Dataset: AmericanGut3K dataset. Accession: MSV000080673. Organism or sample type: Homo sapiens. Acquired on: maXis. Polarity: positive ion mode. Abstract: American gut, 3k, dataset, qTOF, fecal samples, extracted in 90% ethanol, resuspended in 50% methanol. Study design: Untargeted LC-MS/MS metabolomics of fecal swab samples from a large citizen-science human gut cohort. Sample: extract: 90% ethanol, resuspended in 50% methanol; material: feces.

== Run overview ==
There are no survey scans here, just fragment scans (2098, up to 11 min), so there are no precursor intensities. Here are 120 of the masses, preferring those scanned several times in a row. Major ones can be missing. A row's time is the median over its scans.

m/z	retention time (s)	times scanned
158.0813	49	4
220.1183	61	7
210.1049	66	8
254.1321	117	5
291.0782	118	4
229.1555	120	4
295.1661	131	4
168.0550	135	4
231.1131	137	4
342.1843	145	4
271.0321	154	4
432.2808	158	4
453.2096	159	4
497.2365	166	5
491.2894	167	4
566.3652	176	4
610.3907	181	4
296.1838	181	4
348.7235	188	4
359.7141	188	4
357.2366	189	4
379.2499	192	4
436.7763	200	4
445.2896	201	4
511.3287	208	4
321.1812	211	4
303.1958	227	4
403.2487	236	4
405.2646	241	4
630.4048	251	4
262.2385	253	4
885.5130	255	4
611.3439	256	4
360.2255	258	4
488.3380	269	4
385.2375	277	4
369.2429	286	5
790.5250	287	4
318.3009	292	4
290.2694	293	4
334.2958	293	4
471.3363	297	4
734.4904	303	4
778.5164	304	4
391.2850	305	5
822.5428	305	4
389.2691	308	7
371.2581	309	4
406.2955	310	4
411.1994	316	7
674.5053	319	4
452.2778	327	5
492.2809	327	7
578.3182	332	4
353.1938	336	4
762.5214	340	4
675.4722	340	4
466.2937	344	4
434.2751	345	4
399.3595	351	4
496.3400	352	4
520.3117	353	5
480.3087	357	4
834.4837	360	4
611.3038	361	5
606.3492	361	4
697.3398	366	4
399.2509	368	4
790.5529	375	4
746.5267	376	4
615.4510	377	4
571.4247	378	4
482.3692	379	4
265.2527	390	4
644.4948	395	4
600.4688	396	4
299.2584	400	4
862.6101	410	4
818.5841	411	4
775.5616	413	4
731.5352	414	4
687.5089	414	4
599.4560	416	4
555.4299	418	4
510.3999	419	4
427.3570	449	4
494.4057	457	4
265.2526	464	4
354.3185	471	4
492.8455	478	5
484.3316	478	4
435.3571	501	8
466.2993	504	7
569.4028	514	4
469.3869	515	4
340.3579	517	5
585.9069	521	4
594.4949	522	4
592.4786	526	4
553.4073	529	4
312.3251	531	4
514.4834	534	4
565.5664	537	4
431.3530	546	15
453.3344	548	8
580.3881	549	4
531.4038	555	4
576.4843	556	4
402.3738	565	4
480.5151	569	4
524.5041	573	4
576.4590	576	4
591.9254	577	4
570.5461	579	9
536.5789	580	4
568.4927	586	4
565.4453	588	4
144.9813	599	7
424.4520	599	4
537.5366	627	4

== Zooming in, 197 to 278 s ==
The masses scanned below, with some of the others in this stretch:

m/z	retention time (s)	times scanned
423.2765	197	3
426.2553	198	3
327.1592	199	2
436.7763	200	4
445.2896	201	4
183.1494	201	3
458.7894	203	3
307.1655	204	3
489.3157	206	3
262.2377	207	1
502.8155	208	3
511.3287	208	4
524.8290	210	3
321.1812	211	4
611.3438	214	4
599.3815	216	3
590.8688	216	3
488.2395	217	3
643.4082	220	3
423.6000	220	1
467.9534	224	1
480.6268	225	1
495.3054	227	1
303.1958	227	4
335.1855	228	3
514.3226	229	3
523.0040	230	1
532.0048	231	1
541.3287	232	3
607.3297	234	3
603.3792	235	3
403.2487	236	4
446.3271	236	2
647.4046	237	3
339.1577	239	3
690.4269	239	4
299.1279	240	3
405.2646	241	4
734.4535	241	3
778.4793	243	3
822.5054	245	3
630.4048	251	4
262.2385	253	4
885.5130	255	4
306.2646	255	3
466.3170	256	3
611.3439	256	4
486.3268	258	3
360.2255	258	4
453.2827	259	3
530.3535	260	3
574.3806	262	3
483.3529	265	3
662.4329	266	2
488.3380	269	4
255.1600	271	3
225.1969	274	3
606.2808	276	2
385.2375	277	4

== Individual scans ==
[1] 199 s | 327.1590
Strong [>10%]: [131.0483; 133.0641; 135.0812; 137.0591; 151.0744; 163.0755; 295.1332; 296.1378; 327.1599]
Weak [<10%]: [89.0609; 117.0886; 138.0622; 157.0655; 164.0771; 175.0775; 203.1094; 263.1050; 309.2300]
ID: The ion is C20H23O4+. Confidence 1.00.
Fragment ions:
  295.1332 = C19H19O3+
  263.1050 = C18H15O2+
  163.0755 = C10H11O2+
  151.0744 = C9H11O2+
  137.0591 = C8H9O2+
  135.0812 = C9H11O+
  133.0641 = C9H9O+
  131.0483 = C9H7O+

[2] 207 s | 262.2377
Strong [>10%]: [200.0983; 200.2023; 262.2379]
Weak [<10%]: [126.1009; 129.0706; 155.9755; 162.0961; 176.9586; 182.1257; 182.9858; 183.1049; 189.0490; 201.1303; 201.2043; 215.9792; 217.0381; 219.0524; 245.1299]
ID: Best ion formula, uncertain: C14H32NO3+.

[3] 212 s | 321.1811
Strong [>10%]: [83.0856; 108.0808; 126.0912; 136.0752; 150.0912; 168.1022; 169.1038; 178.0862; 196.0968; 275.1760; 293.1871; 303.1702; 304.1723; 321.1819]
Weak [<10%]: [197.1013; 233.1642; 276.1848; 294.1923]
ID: The ion is C17H25N2O4+. Confidence 1.00.
Fragment ions:
  321.1819 = C17H25N2O4+ (precursor)
  303.1702 = C17H23N2O3+
  293.1871 = C16H25N2O3+
  275.1760 = C16H23N2O2+
  233.1642 = C14H21N2O+
  196.0968 = C10H14NO3+
  178.0862 = C10H12NO2+
  168.1022 = C9H14NO2+
  150.0912 = C9H12NO+
  136.0752 = C8H10NO+
  126.0912 = C7H12NO+
  108.0808 = C7H10N+
  83.0856 = C6H11+

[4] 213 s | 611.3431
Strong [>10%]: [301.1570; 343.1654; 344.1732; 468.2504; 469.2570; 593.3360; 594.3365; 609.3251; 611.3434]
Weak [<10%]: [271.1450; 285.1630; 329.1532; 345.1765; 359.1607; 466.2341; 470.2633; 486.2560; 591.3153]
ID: Likely formula C33H46N4O7 ([M+H]+, ion C33H47N4O7+). Confidence 0.96. Class: Tetrapyrroles and derivatives.
Fragment ions:
  611.3434 = C33H47N4O7+ (precursor)
  593.3360 = C33H45N4O6+
  486.2560 = C26H36N3O6+
  469.2570 = C28H37O6+
  359.1607 = C19H23N2O5+
  344.1732 = C22H22N3O+
  343.1654 = C19H23N2O4+
  329.1532 = C23H21O2+
  301.1570 = C22H21O+
  285.1630 = C22H21+
  271.1450 = C16H19N2O2+
Ranked candidates for C33H46N4O7 [M+H]+:
  CCC1C(C=C2NC(Cc3[nH]c(CC4NC(=O)C(C(C)O)=C4C)c(C)c3CCC(=O)O)=C(CCC(=O)O)C2C)NC(=O)C1C: 0.06
  CC=C1C(O)NC(Cc2[nH]c(C=c3[nH]c(=C(O)C4NC(=O)C(C)C4CC)c(C)c3CCC(=O)O)c(CCC(=O)O)c2C)C1C: 0.06
  none of these: 0.88

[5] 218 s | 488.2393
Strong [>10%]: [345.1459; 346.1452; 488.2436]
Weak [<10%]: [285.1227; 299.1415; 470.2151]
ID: The ion is C25H34N3O7+. A better scan would help confirm this. Confidence 0.94.
Fragment ions:
  488.2436 = C25H34N3O7+ (precursor)
  346.1452 = C22H20NO3+
  299.1415 = C22H19O+
  285.1227 = C16H17N2O3+

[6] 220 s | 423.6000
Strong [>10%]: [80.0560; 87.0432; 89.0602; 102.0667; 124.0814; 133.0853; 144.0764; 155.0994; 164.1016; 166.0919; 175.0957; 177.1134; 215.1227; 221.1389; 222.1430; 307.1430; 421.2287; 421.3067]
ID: Small ions: 89.0602 C4H9O2+, 87.0432 C4H7O2+.

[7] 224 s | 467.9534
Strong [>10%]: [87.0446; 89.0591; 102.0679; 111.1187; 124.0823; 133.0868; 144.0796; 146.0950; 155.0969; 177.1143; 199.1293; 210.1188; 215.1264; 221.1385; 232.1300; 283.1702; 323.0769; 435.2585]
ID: Small ions: 89.0591 C4H9O2+, 87.0446 C4H7O2+.

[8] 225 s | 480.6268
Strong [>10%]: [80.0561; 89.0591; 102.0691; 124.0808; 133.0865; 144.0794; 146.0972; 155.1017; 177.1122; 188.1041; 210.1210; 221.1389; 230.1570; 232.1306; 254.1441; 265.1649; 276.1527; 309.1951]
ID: Small ions: 133.0865 C6H13O3+, 89.0591 C4H9O2+.

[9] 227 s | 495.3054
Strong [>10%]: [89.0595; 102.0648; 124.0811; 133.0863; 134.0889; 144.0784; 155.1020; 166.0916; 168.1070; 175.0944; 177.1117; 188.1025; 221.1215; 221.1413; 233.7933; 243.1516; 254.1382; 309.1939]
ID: Small ions: 133.0863 C6H13O3+, 89.0595 C4H9O2+.

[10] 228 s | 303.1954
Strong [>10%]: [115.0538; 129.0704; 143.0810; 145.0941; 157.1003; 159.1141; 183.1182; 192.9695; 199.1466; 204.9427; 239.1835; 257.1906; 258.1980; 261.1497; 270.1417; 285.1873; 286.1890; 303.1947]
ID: The ion is C19H27O3+.

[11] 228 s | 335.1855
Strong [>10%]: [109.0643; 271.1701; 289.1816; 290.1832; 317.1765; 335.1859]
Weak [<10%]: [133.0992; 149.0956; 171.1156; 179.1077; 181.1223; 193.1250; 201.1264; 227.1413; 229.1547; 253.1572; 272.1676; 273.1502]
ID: The ion is C19H27O5+. A better scan would help confirm this.

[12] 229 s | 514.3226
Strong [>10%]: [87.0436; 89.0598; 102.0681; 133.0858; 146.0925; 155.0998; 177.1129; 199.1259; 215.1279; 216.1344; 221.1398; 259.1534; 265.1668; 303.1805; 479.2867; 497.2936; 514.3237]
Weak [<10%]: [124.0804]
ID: The ion is C23H48NO11+. Confidence 0.95.
Fragment ions:
  514.3237 = C23H48NO11+ (precursor)
  497.2936 = C23H45O11+
  479.2867 = C23H43O10+
  265.1668 = C15H23NO3+•
  259.1534 = C13H23O5+
  221.1398 = C13H19NO2+•
  215.1279 = C11H19O4+
  133.0858 = C6H13O3+
  89.0598 = C4H9O2+
  87.0436 = C4H7O2+

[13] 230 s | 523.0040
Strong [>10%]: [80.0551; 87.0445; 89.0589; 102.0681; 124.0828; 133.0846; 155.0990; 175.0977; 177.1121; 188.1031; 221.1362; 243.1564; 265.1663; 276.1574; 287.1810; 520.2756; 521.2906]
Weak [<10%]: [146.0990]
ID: Small ions: 89.0589 C4H9O2+, 87.0445 C4H7O2+.

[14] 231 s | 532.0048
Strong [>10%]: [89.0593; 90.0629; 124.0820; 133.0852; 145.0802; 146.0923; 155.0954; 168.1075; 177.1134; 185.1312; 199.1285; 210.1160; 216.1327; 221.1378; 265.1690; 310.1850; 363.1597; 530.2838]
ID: Small ions: 89.0593 C4H9O2+.

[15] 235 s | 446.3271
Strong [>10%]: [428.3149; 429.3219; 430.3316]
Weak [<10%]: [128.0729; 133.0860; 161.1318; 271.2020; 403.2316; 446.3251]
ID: The ion is C27H44NO4+. Confidence 1.00. Class: Steroids and steroid derivatives.
Fragment ions:
  446.3251 = C27H44NO4+ (precursor)
  429.3219 = C27H43NO3+•
  428.3149 = C27H42NO3+
  161.1318 = C12H17+

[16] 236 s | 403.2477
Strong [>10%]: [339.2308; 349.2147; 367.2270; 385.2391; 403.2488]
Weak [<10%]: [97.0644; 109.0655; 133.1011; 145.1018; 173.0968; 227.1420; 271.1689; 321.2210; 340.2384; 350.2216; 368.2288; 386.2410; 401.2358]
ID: Likely formula C24H34O5 ([M+H]+, ion C24H35O5+). Confidence 0.95. Class: Steroids and steroid derivatives.
Fragment ions:
  403.2488 = C24H35O5+ (precursor)
  367.2270 = C24H31O3+
  349.2147 = C24H29O2+
  339.2308 = C23H31O2+
  321.2210 = C23H29O+
  271.1689 = C18H23O2+
  227.1420 = C16H19O+
  173.0968 = C12H13O+
  145.1018 = C11H13+
  133.1011 = C10H13+
  109.0655 = C7H9O+
  97.0644 = C6H9O+

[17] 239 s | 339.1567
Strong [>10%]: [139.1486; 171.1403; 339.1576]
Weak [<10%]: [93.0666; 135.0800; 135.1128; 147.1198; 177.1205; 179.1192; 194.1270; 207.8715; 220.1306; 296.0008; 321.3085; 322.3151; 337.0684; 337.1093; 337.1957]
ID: Best ion formula, uncertain: C19H24NaO4+.

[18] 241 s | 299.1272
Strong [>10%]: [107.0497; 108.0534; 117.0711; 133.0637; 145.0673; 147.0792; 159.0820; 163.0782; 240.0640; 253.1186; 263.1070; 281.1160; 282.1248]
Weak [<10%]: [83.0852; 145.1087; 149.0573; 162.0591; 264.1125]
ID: Likely Enterolactone, O=C1OCC(Cc2cccc(O)c2)C1Cc1cccc(O)c1 or a close isomer (C18H18O4, [M+H]+). Confidence 0.72. Class: Furanoid lignans.
Fragment ions:
  282.1248 = C18H18O3+•
  281.1160 = C18H17O3+
  263.1070 = C18H15O2+
  147.0792 = C10H11O+
  133.0637 = C9H9O+
  107.0497 = C7H7O+
  83.0852 = C6H11+
Ranked candidates for C18H18O4 [M+H]+:
  Enterolactone, O=C1OCC(Cc2cccc(O)c2)C1Cc1cccc(O)c1: 0.34
  3,4-bis[(4-hydroxyphenyl)methyl]oxolan-2-one, O=C1OCC(Cc2ccc(O)cc2)C1Cc1ccc(O)cc1: 0.06
  O=C1OCC(Cc2ccccc2O)C1Cc1cccc(O)c1 (in silico): 0.03
  none of these: 0.57

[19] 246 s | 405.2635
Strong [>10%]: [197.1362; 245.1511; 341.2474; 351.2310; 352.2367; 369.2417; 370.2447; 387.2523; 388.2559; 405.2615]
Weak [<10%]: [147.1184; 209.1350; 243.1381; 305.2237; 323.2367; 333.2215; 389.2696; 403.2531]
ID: [M+H]+ of C24H36O5. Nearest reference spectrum 3a-7,12-diketo-cholanic-acid, C1(C(C)CCC(=O)O)CCC2C3C(=O)CC4CC(O)CCC4(C)C3CC(=O)C12C; the fit is partial, so an isomer is as likely. Alternative with the same formula: CC(CCC(=O)O)C1CCC2C3C(=O)C(=O)C4CC(O)CCC4(C)C3CCC12C.
Fragment ions:
  405.2615 = C24H37O5+ (precursor)
  387.2523 = C24H35O4+
  369.2417 = C24H33O3+
  351.2310 = C24H31O2+
  341.2474 = C23H33O2+
  333.2215 = C24H29O+
  323.2367 = C23H31O+
  305.2237 = C23H29+
  243.1381 = C16H19O2+

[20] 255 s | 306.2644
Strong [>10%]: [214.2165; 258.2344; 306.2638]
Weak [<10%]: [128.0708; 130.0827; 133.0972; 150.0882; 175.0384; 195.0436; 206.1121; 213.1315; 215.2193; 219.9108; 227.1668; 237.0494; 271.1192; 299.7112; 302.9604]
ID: Best ion formula, uncertain: C16H36NO4+. A better scan would help confirm this. Confidence 0.80.
Fragment ions:
  306.2638 = C16H36NO4+ (precursor)
  214.2165 = C13H28NO+
  128.0708 = C6H10NO2+

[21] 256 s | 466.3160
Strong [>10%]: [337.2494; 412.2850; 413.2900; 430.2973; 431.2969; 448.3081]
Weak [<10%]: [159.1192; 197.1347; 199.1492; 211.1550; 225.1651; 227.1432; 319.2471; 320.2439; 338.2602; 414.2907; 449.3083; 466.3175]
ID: Likely glycocholic acid, CC(CCC(=O)NCC(=O)O)C1CCC2C3C(O)CC4CC(O)CCC4(C)C3CC(O)C12C or a close isomer (C26H43NO6, [M+H]+). Confidence 0.87. Class: Steroids and steroid derivatives. A better scan would help confirm this.
Fragment ions:
  466.3175 = C26H44NO6+ (precursor)
  412.2850 = C26H38NO3+
  320.2439 = C16H34NO5+
  319.2471 = C17H35O5+
  227.1432 = C16H19O+
Ranked candidates for C26H43NO6 [M+H]+:
  glycocholic acid, CC(CCC(=O)NCC(=O)O)C1CCC2C3C(O)CC4CC(O)CCC4(C)C3CC(O)C12C: 0.22
  CC(CCC(=O)NCC(=O)O)C1CCC2C3(O)CCC4CC(O)CCC4(C)C3CC(O)C12C: 0.11
  glycohyocholic acid, CC(CCC(=O)NCC(=O)O)C1CCC2C3C(O)C(O)C4CC(O)CCC4(C)C3CCC12C: 0.05
  none of these: 0.62

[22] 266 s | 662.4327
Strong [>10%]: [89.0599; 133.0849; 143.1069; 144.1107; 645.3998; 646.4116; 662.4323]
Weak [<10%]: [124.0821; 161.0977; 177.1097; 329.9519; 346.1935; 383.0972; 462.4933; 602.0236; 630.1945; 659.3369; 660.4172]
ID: The ion is C30H64NO14+. Confidence 0.92.
Fragment ions:
  662.4323 = C30H64NO14+ (precursor)
  143.1069 = C8H15O2+
  133.0849 = C6H13O3+
  89.0599 = C4H9O2+

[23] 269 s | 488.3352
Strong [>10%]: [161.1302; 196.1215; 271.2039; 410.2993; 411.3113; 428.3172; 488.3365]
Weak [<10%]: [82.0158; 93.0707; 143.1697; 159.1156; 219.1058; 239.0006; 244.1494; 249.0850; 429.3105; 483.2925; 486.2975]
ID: The ion is C29H46NO5+. A better scan would help confirm this.

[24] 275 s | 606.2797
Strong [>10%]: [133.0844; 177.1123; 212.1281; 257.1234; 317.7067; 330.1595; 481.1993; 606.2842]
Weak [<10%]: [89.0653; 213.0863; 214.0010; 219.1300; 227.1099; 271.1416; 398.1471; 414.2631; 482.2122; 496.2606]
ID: Unassigned.

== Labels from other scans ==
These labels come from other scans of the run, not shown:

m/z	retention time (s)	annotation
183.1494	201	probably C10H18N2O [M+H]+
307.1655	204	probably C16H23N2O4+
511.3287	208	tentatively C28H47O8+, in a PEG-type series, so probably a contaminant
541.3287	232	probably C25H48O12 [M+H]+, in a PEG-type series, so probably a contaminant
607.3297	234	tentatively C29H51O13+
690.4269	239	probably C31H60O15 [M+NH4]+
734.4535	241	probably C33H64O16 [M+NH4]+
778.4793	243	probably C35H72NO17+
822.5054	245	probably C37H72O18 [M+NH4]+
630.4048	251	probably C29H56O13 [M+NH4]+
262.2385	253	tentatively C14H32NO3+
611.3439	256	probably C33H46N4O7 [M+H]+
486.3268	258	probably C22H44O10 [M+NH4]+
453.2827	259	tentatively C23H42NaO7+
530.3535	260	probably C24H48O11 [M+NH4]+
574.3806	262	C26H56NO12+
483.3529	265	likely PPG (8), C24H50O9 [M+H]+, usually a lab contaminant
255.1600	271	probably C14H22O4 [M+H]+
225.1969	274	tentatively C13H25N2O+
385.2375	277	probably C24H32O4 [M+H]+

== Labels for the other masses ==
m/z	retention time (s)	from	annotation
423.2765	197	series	probably a PEG-type polymer or detergent, in a series 44.026 Da apart in neutral mass
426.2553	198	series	probably a PEG-type polymer or detergent, in a series 44.026 Da apart in neutral mass
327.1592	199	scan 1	C20H23O4+
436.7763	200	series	probably a PEG-type polymer or detergent, in a series 44.026 Da apart in neutral mass
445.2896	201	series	probably a PEG-type polymer or detergent, in a series 44.026 Da apart in neutral mass
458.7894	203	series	probably a PEG-type polymer or detergent, in a series 44.026 Da apart in neutral mass
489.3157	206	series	probably a PEG-type polymer or detergent, in a series 44.026 Da apart in neutral mass
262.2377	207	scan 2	tentatively C14H32NO3+
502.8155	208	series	probably a PEG-type polymer or detergent, in a series 44.026 Da apart in neutral mass
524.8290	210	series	probably a PEG-type polymer or detergent, in a series 44.026 Da apart in neutral mass
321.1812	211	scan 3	C17H25N2O4+
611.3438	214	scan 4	probably C33H46N4O7 [M+H]+
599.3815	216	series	probably a PEG-type polymer or detergent, in a series 44.026 Da apart in neutral mass
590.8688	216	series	probably a PEG-type polymer or detergent, in a series 44.026 Da apart in neutral mass
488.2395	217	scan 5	probably C25H34N3O7+
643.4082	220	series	probably a PEG-type polymer or detergent, in a series 44.026 Da apart in neutral mass
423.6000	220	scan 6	unknown
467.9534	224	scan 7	unknown
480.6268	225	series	probably a PEG-type polymer or detergent, in a series 44.026 Da apart in neutral mass
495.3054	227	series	probably a PEG-type polymer or detergent, in a series 44.026 Da apart in neutral mass
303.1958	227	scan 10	probably C19H27O3+
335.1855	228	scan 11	probably C19H27O5+
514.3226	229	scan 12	C23H48NO11+
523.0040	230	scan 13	unknown
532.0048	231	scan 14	unknown
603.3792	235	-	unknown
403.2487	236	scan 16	probably C24H34O5 [M+H]+
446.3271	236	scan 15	C27H44NO4+
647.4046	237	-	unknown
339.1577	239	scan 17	tentatively C19H24NaO4+
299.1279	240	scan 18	likely Enterolactone or an isomer, C18H18O4 [M+H]+
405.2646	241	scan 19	tentatively 3a-7,12-diketo-cholanic-acid or an isomer, C24H36O5 [M+H]+
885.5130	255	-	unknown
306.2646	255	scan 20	tentatively C16H36NO4+
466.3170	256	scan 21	likely glycocholic acid or an isomer, C26H43NO6 [M+H]+
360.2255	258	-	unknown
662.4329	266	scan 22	C30H64NO14+
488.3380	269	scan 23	probably C29H46NO5+
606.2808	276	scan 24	unknown